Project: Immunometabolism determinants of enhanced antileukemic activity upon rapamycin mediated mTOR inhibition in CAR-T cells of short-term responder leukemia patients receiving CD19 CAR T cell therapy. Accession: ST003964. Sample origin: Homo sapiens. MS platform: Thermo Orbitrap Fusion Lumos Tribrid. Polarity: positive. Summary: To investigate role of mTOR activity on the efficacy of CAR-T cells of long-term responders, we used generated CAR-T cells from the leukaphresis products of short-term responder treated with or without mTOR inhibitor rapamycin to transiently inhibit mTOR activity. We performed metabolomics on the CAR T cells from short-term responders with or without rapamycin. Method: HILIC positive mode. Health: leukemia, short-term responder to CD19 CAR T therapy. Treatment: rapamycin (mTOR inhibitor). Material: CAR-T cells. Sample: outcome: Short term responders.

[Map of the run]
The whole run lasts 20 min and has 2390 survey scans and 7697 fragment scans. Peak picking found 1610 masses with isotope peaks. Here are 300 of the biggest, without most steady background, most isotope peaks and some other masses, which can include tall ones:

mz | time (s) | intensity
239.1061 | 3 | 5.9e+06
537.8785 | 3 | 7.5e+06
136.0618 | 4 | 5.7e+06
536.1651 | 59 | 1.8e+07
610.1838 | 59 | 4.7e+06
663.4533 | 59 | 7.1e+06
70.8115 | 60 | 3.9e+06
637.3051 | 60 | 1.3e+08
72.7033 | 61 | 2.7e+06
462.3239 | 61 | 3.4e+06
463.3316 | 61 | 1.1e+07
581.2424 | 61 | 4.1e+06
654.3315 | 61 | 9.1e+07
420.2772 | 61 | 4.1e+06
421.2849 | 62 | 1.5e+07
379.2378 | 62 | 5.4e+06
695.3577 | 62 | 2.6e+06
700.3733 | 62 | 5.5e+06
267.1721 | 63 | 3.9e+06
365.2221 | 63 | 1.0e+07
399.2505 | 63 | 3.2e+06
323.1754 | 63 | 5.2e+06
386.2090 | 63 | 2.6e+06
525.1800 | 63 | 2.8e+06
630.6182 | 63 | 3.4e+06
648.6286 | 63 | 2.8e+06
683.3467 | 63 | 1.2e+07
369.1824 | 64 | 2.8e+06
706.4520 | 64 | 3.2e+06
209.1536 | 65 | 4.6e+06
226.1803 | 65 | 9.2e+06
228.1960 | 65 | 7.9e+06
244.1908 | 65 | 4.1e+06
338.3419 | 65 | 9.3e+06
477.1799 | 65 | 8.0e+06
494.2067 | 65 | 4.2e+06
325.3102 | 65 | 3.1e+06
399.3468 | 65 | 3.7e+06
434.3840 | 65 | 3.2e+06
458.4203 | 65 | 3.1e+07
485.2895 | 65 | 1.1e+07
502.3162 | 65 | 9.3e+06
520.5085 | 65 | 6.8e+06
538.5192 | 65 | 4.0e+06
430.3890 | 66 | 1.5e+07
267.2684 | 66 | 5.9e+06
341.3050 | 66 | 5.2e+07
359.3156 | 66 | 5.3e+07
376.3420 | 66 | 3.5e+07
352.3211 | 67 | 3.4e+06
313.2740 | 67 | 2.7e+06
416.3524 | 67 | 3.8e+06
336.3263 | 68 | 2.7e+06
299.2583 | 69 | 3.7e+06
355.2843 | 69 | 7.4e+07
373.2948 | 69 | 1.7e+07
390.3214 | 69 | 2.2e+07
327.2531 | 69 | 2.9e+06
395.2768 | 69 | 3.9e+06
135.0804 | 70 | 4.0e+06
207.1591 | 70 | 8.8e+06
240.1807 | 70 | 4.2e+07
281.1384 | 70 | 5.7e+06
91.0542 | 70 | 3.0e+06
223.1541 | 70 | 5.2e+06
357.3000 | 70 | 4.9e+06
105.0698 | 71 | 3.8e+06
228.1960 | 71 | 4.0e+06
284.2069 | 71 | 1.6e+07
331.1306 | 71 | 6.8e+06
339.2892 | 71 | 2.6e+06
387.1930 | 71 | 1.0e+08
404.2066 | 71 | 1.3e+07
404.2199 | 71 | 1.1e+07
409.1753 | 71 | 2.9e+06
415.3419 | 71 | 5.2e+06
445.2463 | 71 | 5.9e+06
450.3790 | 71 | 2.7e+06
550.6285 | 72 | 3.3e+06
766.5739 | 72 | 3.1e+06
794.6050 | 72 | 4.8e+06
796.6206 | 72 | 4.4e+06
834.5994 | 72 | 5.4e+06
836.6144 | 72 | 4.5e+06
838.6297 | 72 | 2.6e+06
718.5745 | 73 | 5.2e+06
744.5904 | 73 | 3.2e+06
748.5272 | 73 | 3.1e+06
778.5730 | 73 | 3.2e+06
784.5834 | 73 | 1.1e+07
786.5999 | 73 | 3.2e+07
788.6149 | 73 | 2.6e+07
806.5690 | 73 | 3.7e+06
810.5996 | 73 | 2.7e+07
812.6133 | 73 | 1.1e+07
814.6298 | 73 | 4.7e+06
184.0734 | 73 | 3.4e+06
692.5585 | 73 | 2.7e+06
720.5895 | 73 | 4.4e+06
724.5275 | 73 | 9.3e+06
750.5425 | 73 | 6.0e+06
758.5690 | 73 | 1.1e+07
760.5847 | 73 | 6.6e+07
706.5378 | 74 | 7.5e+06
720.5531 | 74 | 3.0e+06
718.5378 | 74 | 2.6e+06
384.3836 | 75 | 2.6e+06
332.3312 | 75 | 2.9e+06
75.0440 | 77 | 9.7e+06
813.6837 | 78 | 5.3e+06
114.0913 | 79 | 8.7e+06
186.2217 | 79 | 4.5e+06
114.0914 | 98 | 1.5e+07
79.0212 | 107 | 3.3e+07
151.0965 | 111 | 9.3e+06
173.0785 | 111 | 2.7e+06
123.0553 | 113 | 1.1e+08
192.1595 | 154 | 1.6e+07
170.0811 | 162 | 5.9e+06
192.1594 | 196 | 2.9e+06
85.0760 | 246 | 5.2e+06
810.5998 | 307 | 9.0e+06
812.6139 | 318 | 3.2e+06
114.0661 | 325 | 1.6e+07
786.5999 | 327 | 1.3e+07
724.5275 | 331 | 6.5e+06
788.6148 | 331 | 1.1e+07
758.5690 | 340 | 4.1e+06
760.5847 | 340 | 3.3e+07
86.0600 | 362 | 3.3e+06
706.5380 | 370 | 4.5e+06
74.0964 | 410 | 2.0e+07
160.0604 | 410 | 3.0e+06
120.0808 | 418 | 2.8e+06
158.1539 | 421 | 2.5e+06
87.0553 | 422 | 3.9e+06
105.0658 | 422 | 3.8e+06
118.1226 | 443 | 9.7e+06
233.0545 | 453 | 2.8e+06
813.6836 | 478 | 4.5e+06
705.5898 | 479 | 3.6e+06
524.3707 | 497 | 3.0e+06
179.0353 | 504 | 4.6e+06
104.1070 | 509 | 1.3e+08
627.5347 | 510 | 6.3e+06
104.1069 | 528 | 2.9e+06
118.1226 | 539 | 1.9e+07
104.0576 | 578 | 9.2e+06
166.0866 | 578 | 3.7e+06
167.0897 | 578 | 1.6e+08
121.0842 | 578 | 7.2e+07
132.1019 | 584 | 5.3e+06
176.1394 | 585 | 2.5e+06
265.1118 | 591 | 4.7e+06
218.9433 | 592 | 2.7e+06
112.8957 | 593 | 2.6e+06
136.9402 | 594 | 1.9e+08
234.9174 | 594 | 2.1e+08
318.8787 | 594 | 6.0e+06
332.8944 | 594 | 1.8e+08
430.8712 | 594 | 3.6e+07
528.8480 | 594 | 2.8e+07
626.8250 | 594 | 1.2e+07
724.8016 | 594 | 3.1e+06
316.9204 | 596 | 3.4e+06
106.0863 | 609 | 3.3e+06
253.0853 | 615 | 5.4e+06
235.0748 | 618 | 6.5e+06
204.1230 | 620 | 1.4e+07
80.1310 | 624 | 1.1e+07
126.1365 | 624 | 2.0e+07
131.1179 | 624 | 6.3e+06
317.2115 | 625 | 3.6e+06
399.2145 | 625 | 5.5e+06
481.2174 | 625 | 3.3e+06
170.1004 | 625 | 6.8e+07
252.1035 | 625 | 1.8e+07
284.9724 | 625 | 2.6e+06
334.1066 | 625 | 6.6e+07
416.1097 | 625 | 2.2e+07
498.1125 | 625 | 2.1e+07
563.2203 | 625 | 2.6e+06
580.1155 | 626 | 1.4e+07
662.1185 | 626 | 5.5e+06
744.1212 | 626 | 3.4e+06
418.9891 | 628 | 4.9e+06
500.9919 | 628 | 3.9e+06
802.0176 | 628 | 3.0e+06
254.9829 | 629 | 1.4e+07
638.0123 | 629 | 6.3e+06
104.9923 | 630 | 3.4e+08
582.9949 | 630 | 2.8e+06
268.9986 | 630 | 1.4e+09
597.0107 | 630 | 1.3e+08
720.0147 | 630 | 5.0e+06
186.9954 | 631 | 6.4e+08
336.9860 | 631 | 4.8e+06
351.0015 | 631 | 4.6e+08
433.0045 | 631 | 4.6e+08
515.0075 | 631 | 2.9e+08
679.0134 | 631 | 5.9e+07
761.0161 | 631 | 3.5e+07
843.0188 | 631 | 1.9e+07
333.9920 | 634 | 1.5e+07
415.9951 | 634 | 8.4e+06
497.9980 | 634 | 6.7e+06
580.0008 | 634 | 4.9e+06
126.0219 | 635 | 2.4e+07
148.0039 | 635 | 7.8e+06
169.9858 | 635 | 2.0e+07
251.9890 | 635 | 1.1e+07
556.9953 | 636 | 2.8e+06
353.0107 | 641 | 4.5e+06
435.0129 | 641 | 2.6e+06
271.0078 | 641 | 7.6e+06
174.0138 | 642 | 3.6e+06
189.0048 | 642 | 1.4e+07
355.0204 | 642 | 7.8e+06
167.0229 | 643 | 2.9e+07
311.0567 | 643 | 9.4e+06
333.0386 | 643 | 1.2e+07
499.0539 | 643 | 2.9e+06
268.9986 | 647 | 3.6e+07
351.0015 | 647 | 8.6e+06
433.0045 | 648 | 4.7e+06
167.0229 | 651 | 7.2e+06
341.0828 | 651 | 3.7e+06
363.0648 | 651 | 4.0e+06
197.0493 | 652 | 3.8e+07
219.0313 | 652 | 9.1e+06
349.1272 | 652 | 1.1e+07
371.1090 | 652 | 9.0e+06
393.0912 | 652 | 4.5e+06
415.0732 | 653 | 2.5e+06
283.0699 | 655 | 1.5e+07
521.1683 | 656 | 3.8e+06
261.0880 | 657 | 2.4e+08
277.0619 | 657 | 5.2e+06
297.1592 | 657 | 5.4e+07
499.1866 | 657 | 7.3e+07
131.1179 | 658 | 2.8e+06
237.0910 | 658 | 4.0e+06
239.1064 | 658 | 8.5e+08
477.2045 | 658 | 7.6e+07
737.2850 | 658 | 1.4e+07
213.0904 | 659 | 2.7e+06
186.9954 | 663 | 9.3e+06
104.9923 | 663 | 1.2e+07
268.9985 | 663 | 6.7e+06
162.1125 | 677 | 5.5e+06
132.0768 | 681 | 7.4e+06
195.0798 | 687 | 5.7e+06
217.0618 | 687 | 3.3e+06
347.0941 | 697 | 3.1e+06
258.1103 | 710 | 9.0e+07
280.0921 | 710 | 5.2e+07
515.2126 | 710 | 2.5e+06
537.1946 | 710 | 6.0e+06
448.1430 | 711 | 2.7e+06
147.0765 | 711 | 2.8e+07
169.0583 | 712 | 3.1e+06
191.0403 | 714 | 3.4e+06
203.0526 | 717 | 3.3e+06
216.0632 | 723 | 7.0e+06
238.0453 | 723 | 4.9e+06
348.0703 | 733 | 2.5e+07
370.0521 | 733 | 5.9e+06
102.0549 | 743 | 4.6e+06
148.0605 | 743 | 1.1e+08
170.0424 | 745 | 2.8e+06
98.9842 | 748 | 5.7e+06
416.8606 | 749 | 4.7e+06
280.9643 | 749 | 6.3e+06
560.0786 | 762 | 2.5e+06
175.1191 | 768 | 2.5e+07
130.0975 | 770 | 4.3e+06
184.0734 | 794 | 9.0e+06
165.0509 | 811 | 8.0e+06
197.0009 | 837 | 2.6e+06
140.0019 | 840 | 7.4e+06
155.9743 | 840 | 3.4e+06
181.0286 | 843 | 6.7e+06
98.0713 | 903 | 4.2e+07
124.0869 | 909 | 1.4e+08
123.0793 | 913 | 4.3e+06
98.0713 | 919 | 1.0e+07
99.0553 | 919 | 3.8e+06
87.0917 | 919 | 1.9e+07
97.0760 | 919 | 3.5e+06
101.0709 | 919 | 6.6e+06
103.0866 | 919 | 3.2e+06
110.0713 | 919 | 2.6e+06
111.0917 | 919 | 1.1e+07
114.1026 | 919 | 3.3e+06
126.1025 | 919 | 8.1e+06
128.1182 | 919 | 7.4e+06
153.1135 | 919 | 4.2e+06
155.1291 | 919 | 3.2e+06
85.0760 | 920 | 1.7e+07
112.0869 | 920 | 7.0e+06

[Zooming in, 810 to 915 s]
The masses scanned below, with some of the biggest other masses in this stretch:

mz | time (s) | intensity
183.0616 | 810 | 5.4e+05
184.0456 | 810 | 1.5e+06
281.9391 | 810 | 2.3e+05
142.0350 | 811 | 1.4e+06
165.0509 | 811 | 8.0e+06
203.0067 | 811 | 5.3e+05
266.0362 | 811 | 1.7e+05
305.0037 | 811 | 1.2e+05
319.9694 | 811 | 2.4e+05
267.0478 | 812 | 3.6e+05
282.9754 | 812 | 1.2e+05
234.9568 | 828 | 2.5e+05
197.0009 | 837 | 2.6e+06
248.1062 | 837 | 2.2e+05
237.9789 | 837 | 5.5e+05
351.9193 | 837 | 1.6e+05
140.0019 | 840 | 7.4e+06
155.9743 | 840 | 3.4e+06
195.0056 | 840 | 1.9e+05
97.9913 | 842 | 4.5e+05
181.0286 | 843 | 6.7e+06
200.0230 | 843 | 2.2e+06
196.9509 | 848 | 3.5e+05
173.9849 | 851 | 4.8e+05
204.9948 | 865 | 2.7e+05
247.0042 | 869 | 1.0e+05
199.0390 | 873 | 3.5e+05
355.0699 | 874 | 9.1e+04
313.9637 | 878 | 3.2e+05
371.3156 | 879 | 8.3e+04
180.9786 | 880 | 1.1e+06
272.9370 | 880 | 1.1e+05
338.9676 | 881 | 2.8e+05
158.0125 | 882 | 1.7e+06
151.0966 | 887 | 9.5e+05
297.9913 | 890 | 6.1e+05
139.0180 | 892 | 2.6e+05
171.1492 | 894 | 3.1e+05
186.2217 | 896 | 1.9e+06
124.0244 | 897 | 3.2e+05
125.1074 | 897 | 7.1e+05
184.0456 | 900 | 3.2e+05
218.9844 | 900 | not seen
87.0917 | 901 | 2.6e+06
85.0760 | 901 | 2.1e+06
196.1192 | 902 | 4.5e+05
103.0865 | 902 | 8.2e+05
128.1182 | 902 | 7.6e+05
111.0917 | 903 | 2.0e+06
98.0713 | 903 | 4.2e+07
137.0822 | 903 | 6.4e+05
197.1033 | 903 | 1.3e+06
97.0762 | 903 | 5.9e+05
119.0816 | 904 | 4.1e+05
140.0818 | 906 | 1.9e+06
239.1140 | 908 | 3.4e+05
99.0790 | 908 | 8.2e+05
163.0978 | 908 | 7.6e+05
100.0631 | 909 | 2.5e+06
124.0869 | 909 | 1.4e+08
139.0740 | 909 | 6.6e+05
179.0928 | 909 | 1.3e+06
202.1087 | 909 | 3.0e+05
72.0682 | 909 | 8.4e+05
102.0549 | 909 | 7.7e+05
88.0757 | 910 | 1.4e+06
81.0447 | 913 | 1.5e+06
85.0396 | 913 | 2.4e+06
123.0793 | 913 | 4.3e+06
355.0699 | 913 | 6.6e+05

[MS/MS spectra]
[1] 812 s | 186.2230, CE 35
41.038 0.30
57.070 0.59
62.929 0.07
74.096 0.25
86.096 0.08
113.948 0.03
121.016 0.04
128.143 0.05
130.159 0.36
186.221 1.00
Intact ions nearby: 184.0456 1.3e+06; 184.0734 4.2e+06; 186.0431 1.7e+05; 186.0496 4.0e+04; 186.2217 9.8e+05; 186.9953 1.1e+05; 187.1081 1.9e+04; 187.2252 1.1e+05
Small ions: 130.159 C8H20N+, 128.143 C8H18N+, 86.096 C5H12N+, 74.096 C4H12N+, 57.070 C4H9+.

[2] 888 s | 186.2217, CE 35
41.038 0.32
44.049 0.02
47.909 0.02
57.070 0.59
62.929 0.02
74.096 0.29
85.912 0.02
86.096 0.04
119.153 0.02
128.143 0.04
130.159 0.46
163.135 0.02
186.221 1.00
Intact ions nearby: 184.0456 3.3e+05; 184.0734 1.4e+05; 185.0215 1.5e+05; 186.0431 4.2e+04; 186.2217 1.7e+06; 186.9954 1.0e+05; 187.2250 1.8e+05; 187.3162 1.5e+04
Formula C12H27N, ion [M+H]+. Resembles Tributylamine (CCCCN(CCCC)CCCC) but not peak for peak; possibly an isomer.
Fragment ions: 57.070: C4H9+ loss of C8H19N; 74.096: C4H12N+ loss of C8H16; 86.096: C5H12N+ loss of C7H16; 128.143: C8H18N+ loss of C4H10; 130.159: C8H20N+ loss of C4H8; 186.221: precursor

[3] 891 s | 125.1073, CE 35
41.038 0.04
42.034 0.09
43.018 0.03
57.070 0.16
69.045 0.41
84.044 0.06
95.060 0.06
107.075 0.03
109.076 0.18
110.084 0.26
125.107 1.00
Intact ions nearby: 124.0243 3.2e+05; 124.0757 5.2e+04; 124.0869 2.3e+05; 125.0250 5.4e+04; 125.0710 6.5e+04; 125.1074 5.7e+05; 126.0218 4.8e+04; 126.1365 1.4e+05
The ion is C7H13N2+. Class: Azoles.
Fragment ions: 41.038: C3H5+ loss of C4H8N2; 42.034: C2H4N+ loss of C5H9N; 57.070: C4H9+ loss of C3H4N2; 69.045: C3H5N2+ loss of C4H8; 95.060: C5H7N2+ loss of C2H6; 109.076: C6H9N2+ loss of CH4; 125.107: precursor

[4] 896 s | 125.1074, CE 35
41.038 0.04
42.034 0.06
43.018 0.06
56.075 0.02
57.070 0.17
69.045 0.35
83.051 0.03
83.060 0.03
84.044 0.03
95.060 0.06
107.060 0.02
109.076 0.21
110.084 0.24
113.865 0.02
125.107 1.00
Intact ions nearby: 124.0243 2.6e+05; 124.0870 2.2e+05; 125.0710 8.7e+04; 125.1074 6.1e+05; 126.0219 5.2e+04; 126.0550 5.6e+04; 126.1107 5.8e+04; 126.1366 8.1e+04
The ion is C7H13N2+. Class: Azoles.
Fragment ions: 41.038: C3H5+ loss of C4H8N2; 42.034: C2H4N+ loss of C5H9N; 57.070: C4H9+ loss of C3H4N2; 69.045: C3H5N2+ loss of C4H8; 83.060: C4H7N2+ loss of C3H6; 95.060: C5H7N2+ loss of C2H6; 109.076: C6H9N2+ loss of CH4; 125.107: precursor

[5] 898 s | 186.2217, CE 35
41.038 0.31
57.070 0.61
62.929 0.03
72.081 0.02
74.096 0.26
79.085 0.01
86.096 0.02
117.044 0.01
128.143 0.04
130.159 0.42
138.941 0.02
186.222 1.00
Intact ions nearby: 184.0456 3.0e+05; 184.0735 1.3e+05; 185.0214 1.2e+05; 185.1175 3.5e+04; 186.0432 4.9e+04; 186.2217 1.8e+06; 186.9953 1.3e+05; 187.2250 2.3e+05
Tributylamine, C12H27N, [M+H]+, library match (level 2). SMILES CCCCN(CCCC)CCCC.
Fragment ions: 57.070: C4H9+ loss of C8H19N; 72.081: C4H10N+ loss of C8H18; 74.096: C4H12N+ loss of C8H16; 86.096: C5H12N+ loss of C7H16; 128.143: C8H18N+ loss of C4H10; 130.159: C8H20N+ loss of C4H8; 186.222: precursor

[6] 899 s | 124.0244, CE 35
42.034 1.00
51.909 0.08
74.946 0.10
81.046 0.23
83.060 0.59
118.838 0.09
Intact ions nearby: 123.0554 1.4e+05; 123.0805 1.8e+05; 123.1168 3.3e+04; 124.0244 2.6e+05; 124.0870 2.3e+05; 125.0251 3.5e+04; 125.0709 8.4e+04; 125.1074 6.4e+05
Unknown. The spectrum may be mixed.

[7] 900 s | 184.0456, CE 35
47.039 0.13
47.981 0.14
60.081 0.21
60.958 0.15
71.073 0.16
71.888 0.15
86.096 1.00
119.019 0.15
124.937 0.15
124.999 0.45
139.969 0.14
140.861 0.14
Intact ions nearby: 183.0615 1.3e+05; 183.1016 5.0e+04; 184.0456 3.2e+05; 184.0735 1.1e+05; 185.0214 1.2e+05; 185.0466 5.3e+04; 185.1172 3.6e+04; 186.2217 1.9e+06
Unknown.

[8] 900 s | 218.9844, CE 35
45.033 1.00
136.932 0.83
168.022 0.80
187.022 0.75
Reads as inorganic or metal-containing ion. This scan alone may not settle the call.

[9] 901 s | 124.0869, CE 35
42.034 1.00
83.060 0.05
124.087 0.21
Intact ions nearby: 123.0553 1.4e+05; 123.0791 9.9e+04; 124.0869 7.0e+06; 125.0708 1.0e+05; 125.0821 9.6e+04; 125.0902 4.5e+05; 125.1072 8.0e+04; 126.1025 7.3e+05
Ion C6H10N3+, likely [M+H]+ of C6H9N3; structure open.
Fragment ions: 42.034: C2H4N+ loss of C4H6N2; 83.060: C4H7N2+ loss of C2H3N; 124.087: precursor

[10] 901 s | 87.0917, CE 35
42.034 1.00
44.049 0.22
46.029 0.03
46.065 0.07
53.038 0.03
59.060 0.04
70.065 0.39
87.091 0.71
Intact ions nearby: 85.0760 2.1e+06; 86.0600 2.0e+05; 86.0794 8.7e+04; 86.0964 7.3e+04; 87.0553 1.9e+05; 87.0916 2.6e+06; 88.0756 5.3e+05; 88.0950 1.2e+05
The ion is C4H11N2+.
Fragment ions: 42.034: C2H4N+ loss of C2H7N; 44.049: C2H6N+ loss of C2H5N; 46.065: C2H8N+ loss of C2H3N; 70.065: C4H8N+ loss of NH3; 87.091: precursor

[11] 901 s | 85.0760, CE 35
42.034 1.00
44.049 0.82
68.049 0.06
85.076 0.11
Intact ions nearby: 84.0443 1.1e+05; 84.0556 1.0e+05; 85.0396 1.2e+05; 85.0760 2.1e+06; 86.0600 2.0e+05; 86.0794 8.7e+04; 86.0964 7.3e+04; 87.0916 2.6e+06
The ion is C4H9N2+.
Fragment ions: 42.034: C2H4N+ loss of C2H5N; 44.049: C2H6N+ loss of C2H3N; 68.049: C4H6N+ loss of NH3; 85.076: precursor

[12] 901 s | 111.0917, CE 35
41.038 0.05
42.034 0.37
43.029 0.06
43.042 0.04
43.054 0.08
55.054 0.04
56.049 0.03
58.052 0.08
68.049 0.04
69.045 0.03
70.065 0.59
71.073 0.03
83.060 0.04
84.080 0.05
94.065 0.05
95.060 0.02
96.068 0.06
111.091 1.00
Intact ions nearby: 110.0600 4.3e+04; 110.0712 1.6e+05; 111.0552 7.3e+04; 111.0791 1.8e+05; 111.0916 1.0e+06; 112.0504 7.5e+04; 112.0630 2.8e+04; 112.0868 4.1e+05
The ion is C6H11N2+.
Fragment ions: 41.038: C3H5+ loss of C3H6N2; 42.034: C2H4N+ loss of C4H7N; 43.054: C3H7+ loss of C3H4N2; 55.054: C4H7+ loss of C2H4N2; 56.049: C3H6N+ loss of C3H5N; 68.049: C4H6N+ loss of C2H5N; 69.045: C3H5N2+ loss of C3H6; 70.065: C4H8N+ loss of C2H3N; 83.060: C4H7N2+ loss of C2H4; 84.080: C5H10N+ loss of HCN; 94.065: C6H8N+ loss of NH3; 95.060: C5H7N2+ loss of CH4; 111.091: precursor

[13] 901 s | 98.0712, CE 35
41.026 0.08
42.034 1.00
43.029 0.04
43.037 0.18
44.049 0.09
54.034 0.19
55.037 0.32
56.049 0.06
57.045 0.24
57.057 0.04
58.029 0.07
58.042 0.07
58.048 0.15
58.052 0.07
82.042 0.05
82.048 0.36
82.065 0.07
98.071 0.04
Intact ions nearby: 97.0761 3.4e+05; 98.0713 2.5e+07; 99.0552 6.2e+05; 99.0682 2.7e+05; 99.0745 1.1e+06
The ion is C4H8N3+.
Fragment ions: 42.034: C2H4N+ loss of C2H4N2; 44.049: C2H6N+ loss of C2H2N2; 54.034: C3H4N+ loss of CH4N2; 56.049: C3H6N+ loss of CH2N2; 57.045: C2H5N2+ loss of C2H3N; 98.071: precursor

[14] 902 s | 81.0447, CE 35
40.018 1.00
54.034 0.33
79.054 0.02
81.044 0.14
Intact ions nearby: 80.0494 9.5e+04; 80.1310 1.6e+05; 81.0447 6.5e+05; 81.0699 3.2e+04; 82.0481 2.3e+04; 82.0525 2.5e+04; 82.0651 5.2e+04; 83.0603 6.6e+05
The ion is C4H5N2+.
Fragment ions: 40.018: C2H2N+ loss of C2H3N; 54.034: C3H4N+ loss of HCN; 81.044: precursor

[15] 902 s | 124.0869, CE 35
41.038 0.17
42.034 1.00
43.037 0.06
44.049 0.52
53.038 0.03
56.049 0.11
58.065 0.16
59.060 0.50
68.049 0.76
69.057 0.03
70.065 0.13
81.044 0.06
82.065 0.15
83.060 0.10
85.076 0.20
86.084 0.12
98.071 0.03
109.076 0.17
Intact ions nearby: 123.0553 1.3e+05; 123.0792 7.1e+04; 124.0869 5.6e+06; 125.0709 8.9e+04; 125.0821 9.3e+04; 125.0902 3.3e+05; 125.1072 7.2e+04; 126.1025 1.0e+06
The ion is C6H10N3+.
Fragment ions: 41.038: C3H5+ loss of C3H5N3; 42.034: C2H4N+ loss of C4H6N2; 44.049: C2H6N+ loss of C4H4N2; 56.049: C3H6N+ loss of C3H4N2; 58.065: C3H8N+ loss of C3H2N2; 59.060: C2H7N2+ loss of C4H3N; 68.049: C4H6N+ loss of C2H4N2; 70.065: C4H8N+ loss of C2H2N2; 81.044: C4H5N2+ loss of C2H5N; 82.065: C5H8N+ loss of CH2N2; 83.060: C4H7N2+ loss of C2H3N; 85.076: C4H9N2+ loss of C2HN

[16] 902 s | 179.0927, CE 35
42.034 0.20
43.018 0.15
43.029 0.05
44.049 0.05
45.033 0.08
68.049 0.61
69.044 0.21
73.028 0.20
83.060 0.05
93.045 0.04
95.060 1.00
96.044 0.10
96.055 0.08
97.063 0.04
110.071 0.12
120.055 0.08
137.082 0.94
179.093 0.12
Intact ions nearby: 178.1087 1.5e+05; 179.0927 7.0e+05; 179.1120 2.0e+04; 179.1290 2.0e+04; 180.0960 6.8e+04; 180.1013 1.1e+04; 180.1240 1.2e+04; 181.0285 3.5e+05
Ion C8H11N4O+, likely [M+H]+ of C8H10N4O; structure open.
Fragment ions: 42.034: C2H4N+ loss of C6H7N3O; 43.018: C2H3O+ loss of C6H8N4; 44.049: C2H6N+ loss of C6H5N3O; 45.033: C2H5O+ loss of C6H6N4; 68.049: C4H6N+ loss of C4H5N3O; 69.044: C3H5N2+ loss of C5H6N2O; 83.060: C4H7N2+ loss of C4H4N2O; 93.045: C5H5N2+ loss of C3H6N2O; 95.060: C5H7N2+ loss of C3H4N2O; 96.044: C5H6NO+ loss of C3H5N3; 96.055: C4H6N3+ loss of C4H5NO; 110.071: C5H8N3+ loss of C3H3NO; 120.055: C6H6N3+ loss of C2H5NO; 137.082: C6H9N4+ loss of C2H2O; 179.093: precursor

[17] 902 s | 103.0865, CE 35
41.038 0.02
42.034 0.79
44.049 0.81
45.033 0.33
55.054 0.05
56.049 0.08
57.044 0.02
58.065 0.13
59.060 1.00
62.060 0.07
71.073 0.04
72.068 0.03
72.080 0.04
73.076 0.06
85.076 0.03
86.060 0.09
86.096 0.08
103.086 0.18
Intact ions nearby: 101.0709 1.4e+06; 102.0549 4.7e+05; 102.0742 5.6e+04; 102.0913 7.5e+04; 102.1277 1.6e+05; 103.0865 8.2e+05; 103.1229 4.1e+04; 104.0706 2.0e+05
Ion C4H11N2O+, likely [M+H]+ of C4H10N2O; structure open. Class: Organonitrogen compounds.
Chance of each structure for C4H10N2O [M+H]+: 0.21 N'-(2-hydroxyethyl)ethanimidamide, CC(N)=NCCO; 0.04 2-(2-aminoethylideneamino)ethanol, NCC=NCCO; 0.75 other
Fragment ions: 42.034: C2H4N+ loss of C2H7NO; 44.049: C2H6N+ loss of C2H5NO; 45.033: C2H5O+ loss of C2H6N2; 56.049: C3H6N+ loss of CH5NO; 58.065: C3H8N+ loss of CH3NO; 59.060: C2H7N2+ loss of C2H4O; 62.060: C2H8NO+ loss of C2H3N; 73.076: C3H9N2+ loss of CH2O; 86.060: C4H8NO+ loss of NH3; 103.086: precursor

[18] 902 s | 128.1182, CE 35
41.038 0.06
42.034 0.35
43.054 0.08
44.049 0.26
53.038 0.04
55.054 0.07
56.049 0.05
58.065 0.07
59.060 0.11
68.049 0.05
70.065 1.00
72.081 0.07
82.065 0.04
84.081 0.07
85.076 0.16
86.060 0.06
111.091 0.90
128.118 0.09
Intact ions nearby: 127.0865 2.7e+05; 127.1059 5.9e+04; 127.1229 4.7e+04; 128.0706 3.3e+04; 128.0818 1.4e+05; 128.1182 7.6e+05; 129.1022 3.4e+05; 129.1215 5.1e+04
Ion C6H14N3+, likely [M+H]+ of C6H13N3; structure open.
Fragment ions: 41.038: C3H5+ loss of C3H9N3; 42.034: C2H4N+ loss of C4H10N2; 43.054: C3H7+ loss of C3H7N3; 44.049: C2H6N+ loss of C4H8N2; 55.054: C4H7+ loss of C2H7N3; 56.049: C3H6N+ loss of C3H8N2; 58.065: C3H8N+ loss of C3H6N2; 59.060: C2H7N2+ loss of C4H7N; 68.049: C4H6N+ loss of C2H8N2; 70.065: C4H8N+ loss of C2H6N2; 72.081: C4H10N+ loss of C2H4N2; 84.081: C5H10N+ loss of CH4N2; 85.076: C4H9N2+ loss of C2H5N; 111.091: C6H11N2+ loss of NH3; 128.118: precursor

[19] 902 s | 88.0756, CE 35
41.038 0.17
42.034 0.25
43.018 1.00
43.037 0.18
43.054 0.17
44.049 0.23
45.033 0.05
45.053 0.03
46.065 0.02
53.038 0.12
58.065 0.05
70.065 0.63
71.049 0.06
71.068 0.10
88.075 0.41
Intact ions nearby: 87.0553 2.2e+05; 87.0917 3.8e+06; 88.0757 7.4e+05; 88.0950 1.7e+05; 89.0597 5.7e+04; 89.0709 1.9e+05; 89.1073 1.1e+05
The ion is C4H10NO+.
Fragment ions: 41.038: C3H5+ loss of CH5NO; 42.034: C2H4N+ loss of C2H6O; 43.018: C2H3O+ loss of C2H7N; 43.054: C3H7+ loss of CH3NO; 44.049: C2H6N+ loss of C2H4O; 45.033: C2H5O+ loss of C2H5N; 53.038: C4H5+ loss of H2O + NH3; 58.065: C3H8N+ loss of CH2O; 70.065: C4H8N+ loss of H2O; 71.049: C4H7O+ loss of NH3; 88.075: precursor

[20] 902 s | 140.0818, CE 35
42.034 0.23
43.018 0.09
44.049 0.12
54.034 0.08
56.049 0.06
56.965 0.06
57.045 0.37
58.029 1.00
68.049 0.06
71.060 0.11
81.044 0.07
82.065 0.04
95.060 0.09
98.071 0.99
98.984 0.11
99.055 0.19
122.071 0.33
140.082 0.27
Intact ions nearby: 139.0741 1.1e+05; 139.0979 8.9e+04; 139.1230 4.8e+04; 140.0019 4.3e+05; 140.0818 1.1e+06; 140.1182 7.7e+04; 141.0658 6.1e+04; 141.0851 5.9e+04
The ion is C6H10N3O+.
Fragment ions: 42.034: C2H4N+ loss of C4H6N2O; 43.018: C2H3O+ loss of C4H7N3; 44.049: C2H6N+ loss of C4H4N2O; 54.034: C3H4N+ loss of C3H6N2O; 56.049: C3H6N+ loss of C3H4N2O; 57.045: C2H5N2+ loss of C4H5NO; 58.029: C2H4NO+ loss of C4H6N2; 68.049: C4H6N+ loss of C2H4N2O; 71.060: C3H7N2+ loss of C3H3NO; 81.044: C4H5N2+ loss of C2H5NO; 82.065: C5H8N+ loss of CH2N2O; 95.060: C5H7N2+ loss of CH3NO; 98.071: C4H8N3+ loss of C2H2O; 99.055: C4H7N2O+ loss of C2H3N; 122.071: C6H8N3+ loss of H2O; 140.082: precursor

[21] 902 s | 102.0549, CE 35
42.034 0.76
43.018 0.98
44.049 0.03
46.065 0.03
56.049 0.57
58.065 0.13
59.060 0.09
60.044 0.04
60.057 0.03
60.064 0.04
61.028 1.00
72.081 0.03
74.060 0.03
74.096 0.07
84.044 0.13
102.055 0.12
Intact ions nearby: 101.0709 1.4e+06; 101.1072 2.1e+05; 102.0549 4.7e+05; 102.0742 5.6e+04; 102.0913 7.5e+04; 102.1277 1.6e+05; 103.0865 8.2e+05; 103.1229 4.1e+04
The ion is C4H8NO2+.
Fragment ions: 42.034: C2H4N+ loss of C2H4O2; 43.018: C2H3O+ loss of C2H5NO; 56.049: C3H6N+ loss of CH2O2; 58.065: C3H8N+ loss of CO2; 61.028: C2H5O2+ loss of C2H3N; 84.044: C4H6NO+ loss of H2O; 102.055: precursor

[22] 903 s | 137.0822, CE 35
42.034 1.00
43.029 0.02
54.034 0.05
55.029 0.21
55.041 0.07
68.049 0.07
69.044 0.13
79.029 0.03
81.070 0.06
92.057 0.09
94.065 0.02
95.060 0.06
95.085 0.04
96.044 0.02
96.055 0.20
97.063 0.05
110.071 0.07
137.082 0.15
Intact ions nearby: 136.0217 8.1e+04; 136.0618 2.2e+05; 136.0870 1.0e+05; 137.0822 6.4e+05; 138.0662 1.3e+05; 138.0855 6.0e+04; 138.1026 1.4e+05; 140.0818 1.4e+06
The ion is C6H9N4+.
Fragment ions: 42.034: C2H4N+ loss of C4H5N3; 54.034: C3H4N+ loss of C3H5N3; 55.029: C2H3N2+ loss of C4H6N2; 68.049: C4H6N+ loss of C2H3N3; 69.044: C3H5N2+ loss of C3H4N2; 95.060: C5H7N2+ loss of CH2N2; 96.055: C4H6N3+ loss of C2H3N; 110.071: C5H8N3+ loss of HCN; 137.082: precursor

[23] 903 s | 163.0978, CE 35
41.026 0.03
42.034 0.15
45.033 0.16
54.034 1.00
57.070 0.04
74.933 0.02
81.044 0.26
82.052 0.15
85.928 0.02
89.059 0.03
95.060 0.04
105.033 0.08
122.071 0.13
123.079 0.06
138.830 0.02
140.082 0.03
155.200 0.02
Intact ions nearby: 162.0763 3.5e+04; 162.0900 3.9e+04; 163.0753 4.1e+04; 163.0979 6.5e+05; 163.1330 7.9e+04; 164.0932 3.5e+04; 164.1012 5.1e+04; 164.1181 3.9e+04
The ion is C8H11N4+.
Fragment ions: 42.034: C2H4N+ loss of C6H7N3; 54.034: C3H4N+ loss of C5H7N3; 81.044: C4H5N2+ loss of C4H6N2; 95.060: C5H7N2+ loss of C3H4N2; 122.071: C6H8N3+ loss of C2H3N

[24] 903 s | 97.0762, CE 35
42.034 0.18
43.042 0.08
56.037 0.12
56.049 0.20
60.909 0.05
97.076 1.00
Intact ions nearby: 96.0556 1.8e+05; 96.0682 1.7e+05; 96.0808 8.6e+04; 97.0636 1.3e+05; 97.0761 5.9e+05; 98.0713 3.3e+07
The ion is C5H9N2+.
Fragment ions: 42.034: C2H4N+ loss of C3H5N; 56.049: C3H6N+ loss of C2H3N; 97.076: precursor

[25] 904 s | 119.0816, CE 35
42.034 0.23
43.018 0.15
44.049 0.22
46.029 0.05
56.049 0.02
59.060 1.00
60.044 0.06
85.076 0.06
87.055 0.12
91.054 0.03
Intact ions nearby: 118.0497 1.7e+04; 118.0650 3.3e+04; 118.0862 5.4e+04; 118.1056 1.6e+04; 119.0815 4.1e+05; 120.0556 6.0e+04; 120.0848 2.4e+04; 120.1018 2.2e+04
The ion is C4H11N2O2+.
Fragment ions: 42.034: C2H4N+ loss of C2H7NO2; 43.018: C2H3O+ loss of C2H8N2O; 44.049: C2H6N+ loss of C2H5NO2; 46.029: CH4NO+ loss of C3H7NO; 59.060: C2H7N2+ loss of C2H4O2; 60.044: C2H6NO+ loss of C2H5NO; 87.055: C3H7N2O+ loss of CH4O

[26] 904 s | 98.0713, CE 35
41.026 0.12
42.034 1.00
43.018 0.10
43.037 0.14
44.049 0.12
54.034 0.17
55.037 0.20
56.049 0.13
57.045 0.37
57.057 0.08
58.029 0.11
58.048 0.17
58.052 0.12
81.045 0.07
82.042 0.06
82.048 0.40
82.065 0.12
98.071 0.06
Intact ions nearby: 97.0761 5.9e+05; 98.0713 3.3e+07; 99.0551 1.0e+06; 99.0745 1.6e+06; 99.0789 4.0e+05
The ion is C4H8N3+.
Fragment ions: 42.034: C2H4N+ loss of C2H4N2; 44.049: C2H6N+ loss of C2H2N2; 54.034: C3H4N+ loss of CH4N2; 56.049: C3H6N+ loss of CH2N2; 57.045: C2H5N2+ loss of C2H3N; 81.045: C4H5N2+ loss of NH3; 98.071: precursor

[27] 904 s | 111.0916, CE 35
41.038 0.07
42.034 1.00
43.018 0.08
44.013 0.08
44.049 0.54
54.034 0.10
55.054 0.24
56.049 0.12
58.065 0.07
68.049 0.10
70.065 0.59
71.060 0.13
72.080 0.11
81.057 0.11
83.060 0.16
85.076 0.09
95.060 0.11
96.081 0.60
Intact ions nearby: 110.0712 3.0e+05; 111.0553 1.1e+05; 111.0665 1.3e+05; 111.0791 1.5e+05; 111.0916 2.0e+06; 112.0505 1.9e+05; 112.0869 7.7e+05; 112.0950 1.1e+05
The ion is C6H11N2+.
Fragment ions: 41.038: C3H5+ loss of C3H6N2; 42.034: C2H4N+ loss of C4H7N; 44.049: C2H6N+ loss of C4H5N; 54.034: C3H4N+ loss of C3H7N; 55.054: C4H7+ loss of C2H4N2; 56.049: C3H6N+ loss of C3H5N; 58.065: C3H8N+ loss of C3H3N; 68.049: C4H6N+ loss of C2H5N; 70.065: C4H8N+ loss of C2H3N; 71.060: C3H7N2+ loss of C3H4; 72.080: C4H10N+ loss of C2HN; 83.060: C4H7N2+ loss of C2H4; 85.076: C4H9N2+ loss of C2H2; 95.060: C5H7N2+ loss of CH4

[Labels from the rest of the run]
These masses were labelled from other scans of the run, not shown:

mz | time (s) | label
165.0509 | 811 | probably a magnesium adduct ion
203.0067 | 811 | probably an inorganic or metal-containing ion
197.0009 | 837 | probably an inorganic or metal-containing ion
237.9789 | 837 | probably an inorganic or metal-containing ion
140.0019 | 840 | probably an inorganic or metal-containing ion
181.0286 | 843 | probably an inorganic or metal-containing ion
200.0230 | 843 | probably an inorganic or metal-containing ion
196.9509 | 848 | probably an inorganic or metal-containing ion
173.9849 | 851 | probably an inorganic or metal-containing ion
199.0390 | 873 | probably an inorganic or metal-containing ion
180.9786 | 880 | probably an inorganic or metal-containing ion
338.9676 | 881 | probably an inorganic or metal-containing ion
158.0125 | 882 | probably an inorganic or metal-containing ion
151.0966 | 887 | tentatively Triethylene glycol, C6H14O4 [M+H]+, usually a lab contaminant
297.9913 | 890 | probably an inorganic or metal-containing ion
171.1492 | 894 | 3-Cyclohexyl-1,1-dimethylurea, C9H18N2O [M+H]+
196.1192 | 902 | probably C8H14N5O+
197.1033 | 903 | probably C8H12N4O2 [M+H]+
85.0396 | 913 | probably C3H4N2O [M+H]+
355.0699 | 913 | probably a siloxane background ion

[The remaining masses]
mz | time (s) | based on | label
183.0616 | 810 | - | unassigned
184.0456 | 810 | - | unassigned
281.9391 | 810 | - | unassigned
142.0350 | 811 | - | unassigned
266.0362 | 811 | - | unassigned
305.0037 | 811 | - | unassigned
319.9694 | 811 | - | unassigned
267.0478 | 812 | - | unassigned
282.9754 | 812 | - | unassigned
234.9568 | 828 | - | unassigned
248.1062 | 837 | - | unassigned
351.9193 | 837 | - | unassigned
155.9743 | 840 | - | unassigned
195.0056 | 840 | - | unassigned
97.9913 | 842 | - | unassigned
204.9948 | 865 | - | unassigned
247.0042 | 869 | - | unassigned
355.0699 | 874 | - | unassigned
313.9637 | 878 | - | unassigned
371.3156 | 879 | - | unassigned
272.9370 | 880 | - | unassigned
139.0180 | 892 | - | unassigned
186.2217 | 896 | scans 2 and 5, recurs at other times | putatively Tributylamine, C12H27N [M+H]+, usually a lab contaminant (perhaps background, or a peak's tail)
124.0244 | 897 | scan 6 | unassigned
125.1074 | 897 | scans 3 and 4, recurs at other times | C7H13N2+ (perhaps background, or a peak's tail)
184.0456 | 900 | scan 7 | unassigned
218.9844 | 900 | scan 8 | probably an inorganic or metal-containing ion (not in the survey scan, so doubtful)
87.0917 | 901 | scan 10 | C4H11N2+
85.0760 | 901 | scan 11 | C4H9N2+
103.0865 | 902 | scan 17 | probably C4H10N2O [M+H]+
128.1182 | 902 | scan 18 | probably C6H13N3 [M+H]+
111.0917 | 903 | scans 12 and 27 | C6H11N2+
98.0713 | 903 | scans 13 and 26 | C4H8N3+
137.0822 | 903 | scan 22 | C6H9N4+
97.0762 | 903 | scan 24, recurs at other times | C5H9N2+ (perhaps background, or a peak's tail)
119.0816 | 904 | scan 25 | C4H11N2O2+
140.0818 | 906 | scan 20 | C6H10N3O+
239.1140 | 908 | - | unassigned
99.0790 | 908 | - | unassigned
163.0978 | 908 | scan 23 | C8H11N4+
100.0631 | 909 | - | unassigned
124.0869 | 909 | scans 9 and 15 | probably C6H9N3 [M+H]+
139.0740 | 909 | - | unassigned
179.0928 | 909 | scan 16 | probably C8H10N4O [M+H]+
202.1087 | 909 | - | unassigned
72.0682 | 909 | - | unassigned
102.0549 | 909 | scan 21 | C4H8NO2+
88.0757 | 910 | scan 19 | C4H10NO+
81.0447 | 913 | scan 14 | C4H5N2+
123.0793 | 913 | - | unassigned